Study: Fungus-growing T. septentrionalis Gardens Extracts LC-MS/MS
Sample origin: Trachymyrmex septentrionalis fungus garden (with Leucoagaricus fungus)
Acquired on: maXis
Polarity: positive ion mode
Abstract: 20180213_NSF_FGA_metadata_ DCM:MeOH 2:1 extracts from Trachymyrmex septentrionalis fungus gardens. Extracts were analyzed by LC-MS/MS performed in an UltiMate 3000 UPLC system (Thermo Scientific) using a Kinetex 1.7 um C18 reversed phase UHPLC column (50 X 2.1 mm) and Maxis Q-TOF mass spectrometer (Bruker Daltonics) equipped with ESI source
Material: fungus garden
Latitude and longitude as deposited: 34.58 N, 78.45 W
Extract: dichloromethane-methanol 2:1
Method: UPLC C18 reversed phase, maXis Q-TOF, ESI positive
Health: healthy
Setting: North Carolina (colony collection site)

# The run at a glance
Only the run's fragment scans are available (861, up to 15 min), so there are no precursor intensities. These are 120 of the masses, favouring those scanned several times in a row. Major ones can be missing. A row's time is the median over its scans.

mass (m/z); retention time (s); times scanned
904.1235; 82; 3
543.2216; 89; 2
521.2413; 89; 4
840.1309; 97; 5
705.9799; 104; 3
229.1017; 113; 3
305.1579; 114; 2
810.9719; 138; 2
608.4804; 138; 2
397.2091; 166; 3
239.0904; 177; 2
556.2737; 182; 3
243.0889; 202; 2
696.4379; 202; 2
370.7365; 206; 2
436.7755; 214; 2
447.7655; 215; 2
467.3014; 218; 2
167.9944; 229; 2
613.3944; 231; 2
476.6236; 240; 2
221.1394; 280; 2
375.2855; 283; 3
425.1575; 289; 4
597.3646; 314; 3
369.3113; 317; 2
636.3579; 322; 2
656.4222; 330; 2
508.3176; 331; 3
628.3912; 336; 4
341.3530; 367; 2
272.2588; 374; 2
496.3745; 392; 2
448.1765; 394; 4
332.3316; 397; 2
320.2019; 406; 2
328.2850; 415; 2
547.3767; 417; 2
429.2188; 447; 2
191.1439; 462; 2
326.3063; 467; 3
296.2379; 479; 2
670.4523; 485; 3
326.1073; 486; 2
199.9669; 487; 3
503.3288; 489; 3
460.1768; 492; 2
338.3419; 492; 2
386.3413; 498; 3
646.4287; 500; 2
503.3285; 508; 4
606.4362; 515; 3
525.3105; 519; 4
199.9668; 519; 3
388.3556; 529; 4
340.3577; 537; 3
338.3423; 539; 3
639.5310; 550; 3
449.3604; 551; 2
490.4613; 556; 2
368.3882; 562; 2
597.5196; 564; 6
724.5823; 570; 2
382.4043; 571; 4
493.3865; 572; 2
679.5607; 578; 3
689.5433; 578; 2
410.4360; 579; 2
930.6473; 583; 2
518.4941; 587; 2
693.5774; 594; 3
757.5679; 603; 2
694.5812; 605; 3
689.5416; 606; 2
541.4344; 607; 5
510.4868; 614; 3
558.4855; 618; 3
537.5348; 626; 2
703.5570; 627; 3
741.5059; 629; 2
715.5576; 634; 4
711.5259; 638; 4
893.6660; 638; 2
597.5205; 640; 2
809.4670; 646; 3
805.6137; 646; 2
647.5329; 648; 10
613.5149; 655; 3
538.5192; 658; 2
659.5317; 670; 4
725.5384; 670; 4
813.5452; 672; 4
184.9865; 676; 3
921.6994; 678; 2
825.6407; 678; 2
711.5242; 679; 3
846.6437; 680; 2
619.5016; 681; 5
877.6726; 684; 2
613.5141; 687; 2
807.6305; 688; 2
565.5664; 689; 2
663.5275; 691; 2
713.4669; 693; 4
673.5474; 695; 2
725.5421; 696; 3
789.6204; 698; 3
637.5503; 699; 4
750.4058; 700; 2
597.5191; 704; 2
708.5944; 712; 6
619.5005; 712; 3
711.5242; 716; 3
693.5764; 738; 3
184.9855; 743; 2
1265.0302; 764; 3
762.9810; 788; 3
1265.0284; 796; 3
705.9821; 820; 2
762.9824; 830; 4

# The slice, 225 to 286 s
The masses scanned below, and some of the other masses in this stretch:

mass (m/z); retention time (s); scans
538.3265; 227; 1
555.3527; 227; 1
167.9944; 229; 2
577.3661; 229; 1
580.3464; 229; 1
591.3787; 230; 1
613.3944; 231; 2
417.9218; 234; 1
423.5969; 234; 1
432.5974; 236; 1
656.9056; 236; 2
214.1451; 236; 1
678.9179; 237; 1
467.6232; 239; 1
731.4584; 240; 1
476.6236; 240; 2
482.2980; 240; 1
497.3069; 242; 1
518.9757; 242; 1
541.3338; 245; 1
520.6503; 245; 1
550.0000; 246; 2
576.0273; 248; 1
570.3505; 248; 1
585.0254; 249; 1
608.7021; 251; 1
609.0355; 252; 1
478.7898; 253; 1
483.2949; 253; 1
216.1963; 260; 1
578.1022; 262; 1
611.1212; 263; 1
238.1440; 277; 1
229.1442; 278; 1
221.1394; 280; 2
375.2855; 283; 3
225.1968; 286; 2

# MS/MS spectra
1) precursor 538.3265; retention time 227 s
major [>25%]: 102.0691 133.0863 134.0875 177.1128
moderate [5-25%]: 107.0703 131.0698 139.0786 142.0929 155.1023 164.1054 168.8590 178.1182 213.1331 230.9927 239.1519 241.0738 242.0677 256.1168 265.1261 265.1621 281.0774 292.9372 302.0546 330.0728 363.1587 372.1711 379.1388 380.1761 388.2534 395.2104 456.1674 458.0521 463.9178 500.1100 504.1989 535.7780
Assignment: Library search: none. Formula: undetermined. Fragments with one fitting formula: 107.0703 C4H11O3+.

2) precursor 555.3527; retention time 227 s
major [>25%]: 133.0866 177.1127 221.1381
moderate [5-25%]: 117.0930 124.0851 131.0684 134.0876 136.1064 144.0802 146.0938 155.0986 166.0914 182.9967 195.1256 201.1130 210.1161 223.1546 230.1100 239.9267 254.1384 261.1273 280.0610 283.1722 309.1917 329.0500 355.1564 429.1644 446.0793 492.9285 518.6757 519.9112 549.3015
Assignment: Best ion formula, uncertain: C30H51O9+. Estimated probability 0.62.
Fragment ions:
  309.1917: C14H29O7+
  261.1273: C19H17O+
  230.1100: C18H14+•
  223.1546: C10H23O5+
  221.1381: C10H21O5+
  201.1130: C10H17O4+
  177.1127: C8H17O4+
  133.0866: C6H13O3+

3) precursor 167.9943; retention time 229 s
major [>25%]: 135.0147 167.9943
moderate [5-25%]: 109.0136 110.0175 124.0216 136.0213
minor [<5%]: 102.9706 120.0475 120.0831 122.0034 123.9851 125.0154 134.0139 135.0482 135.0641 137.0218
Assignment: C7H6NS2+; most likely C7H5NS2 as [M+H]+. No structure assigned. A better scan would help confirm this. Estimated probability 0.92.
Chance of each structure for C7H5NS2 [M+H]+:
  0.44 2-Mercaptobenzothiazole, Sc1nc2ccccc2s1
  0.03 1,2,4-benzodithiazine, C1=Nc2ccccc2SS1
  0.53 none of these
Fragment ions:
  167.9943: precursor
  136.0213: C7H6NS+ loss of S
  135.0147: C7H5NS+•
  124.0216: C6H6NS+ loss of CS
  110.0175: C6H6S+•

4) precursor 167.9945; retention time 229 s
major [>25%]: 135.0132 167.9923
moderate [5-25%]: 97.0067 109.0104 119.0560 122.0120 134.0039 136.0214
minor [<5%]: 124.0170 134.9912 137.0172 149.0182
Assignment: C7H6NS2+; most likely C7H5NS2 as [M+H]+. No structure assigned. A better scan would help confirm this. Estimated probability 0.91.
Chance of each structure for C7H5NS2 [M+H]+:
  0.44 2-Mercaptobenzothiazole, Sc1nc2ccccc2s1
  0.03 1,2,4-benzodithiazine, C1=Nc2ccccc2SS1
  0.53 none of these
Fragment ions:
  167.9923: precursor
  136.0214: C7H6NS+ loss of S
  135.0132: C7H5NS+•
  109.0104: C6H5S+ loss of CHNS

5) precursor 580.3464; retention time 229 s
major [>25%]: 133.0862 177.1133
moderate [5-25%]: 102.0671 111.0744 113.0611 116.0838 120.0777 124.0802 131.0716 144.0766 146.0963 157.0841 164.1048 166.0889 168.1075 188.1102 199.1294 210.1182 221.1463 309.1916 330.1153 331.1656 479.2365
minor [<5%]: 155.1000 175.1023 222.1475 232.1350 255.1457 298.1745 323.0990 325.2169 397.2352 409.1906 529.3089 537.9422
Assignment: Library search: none. Formula: undetermined. Fragments with one fitting formula: 146.0963 C10H12N+, 113.0611 C6H9O2+.

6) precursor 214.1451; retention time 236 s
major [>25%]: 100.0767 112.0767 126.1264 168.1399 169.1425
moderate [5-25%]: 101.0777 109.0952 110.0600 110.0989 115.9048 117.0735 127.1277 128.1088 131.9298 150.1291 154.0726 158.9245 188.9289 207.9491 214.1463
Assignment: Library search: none. Formula: undetermined. Precursor loses CH2O2 to 168.1399, CH2O2 + H2O to 150.1291. Fragments with one fitting formula: 150.1291 C10H16N+, 112.0767 C6H10NO+, 100.0767 C5H10NO+.

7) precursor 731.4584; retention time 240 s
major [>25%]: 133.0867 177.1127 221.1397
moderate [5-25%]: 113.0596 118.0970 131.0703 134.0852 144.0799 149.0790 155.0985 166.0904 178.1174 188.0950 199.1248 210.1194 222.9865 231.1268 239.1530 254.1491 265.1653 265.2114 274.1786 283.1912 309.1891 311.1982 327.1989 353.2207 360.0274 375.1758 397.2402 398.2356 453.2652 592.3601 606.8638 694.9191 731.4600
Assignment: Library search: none. Formula: undetermined. Fragments with one fitting formula: 133.0867 C6H13O3+, 118.0970 C4H12N3O+. Often a marker: 133.0867 (polyethylene glycol unit); isomers are possible.

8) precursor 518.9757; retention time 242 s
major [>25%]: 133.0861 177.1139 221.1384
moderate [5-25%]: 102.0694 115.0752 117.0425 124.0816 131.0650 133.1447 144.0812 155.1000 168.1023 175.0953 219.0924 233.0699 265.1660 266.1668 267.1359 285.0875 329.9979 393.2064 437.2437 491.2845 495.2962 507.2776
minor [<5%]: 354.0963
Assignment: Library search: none. Formula: undetermined. Fragments with one fitting formula: 144.0812 C10H10N+, 133.1447 C5H17N4+.

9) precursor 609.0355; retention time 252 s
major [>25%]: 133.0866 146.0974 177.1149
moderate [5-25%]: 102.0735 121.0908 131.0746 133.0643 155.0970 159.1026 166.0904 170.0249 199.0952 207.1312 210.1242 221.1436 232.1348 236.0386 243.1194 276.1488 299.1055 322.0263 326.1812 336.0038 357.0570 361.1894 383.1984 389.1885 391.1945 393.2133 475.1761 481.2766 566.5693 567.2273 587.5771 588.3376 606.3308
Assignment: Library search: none. Formula: undetermined. Fragments with one fitting formula: 146.0974 C10H12N+, 133.0866 C6H13O3+. Often a marker: 133.0866 (polyethylene glycol unit); isomers are possible.

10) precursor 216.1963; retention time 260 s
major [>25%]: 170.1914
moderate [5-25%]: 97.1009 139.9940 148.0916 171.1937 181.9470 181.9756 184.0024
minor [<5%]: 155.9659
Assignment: Best ion formula, uncertain: C12H26NO2+. A better scan would help confirm this. Estimated probability 0.82.
Fragment ions:
  170.1914: C11H24N+ loss of CH2O2
  97.1009: C7H13+ loss of C5H13NO2

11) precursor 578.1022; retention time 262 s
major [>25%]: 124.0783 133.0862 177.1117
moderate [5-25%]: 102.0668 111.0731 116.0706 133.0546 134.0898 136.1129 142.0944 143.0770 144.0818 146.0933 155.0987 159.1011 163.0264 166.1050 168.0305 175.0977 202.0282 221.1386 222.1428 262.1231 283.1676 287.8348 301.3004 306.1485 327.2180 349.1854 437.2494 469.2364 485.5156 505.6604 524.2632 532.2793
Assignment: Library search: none. Formula: undetermined. Fragments with one fitting formula: 144.0818 C10H10N+, 136.1129 C9H14N+, 116.0706 C5H10NO2+.

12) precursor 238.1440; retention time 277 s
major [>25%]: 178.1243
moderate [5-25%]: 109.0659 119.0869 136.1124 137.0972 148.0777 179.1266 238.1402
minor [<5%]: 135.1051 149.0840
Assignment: Ion formula C13H20NO3+; adduct and structure open. A better scan would help confirm this.

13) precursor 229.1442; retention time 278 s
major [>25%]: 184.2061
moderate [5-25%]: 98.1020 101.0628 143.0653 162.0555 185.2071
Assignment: Ion formula C12H21O4+; adduct and structure open. A better scan would help confirm this. Much of the strong signal is not assigned to this ion.

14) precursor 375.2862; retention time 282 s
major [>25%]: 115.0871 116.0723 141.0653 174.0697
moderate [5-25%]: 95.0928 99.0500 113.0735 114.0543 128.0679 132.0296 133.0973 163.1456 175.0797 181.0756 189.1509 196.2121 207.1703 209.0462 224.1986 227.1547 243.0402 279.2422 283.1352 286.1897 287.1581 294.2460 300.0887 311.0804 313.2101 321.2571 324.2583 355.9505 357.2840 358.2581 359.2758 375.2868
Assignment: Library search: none. Formula: undetermined. Precursor loses 3 H2O to 321.2571. Fragments with one fitting formula: 115.0871 C5H11N2O+.

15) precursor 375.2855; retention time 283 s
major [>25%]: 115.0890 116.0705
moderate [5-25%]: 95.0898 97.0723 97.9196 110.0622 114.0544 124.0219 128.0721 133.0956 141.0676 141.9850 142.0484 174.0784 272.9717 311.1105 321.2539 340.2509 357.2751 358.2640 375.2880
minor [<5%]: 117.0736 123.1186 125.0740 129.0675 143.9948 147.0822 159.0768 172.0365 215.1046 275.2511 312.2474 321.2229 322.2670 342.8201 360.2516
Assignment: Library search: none. Formula: undetermined. Precursor loses H2O to 357.2751, 3 H2O to 321.2539. Fragments with one fitting formula: 116.0705 C5H10NO2+.

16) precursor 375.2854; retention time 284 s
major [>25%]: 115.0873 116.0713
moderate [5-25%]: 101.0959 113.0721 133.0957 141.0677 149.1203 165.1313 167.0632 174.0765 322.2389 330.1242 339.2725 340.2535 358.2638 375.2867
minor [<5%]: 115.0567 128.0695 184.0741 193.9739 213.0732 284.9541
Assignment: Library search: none. Formula candidates: C19H39N2O5+ 0.19. Fragments with one fitting formula: 116.0713 C5H10NO2+, 115.0873 C5H11N2O+, 113.0721 C5H9N2O+.

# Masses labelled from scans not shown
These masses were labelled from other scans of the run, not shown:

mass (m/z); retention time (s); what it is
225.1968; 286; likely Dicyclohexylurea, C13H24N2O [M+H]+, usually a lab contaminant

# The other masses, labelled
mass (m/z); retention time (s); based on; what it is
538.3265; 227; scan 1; unknown
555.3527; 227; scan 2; tentatively C30H51O9+
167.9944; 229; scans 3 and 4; probably C7H5NS2 [M+H]+
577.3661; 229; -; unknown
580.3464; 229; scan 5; unknown
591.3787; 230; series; likely a PEG-type polymer or detergent, in a series with steps of C2H4O
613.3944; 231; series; likely a PEG-type polymer or detergent, in a series with steps of C2H4O
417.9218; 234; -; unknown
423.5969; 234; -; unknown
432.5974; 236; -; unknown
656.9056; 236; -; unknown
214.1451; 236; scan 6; unknown
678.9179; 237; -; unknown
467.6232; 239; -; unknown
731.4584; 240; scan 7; unknown
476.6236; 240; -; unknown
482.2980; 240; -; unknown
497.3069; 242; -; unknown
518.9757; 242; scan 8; unknown
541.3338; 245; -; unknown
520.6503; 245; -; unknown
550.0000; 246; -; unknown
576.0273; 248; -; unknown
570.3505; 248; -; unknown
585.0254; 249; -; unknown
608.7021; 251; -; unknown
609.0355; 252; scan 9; unknown
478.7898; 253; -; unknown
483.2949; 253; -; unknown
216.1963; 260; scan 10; tentatively C12H26NO2+
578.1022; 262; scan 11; unknown
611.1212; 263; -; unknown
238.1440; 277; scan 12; probably C13H20NO3+
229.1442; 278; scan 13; probably C12H21O4+ (the spectrum may be mixed)
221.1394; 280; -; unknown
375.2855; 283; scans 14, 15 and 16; unknown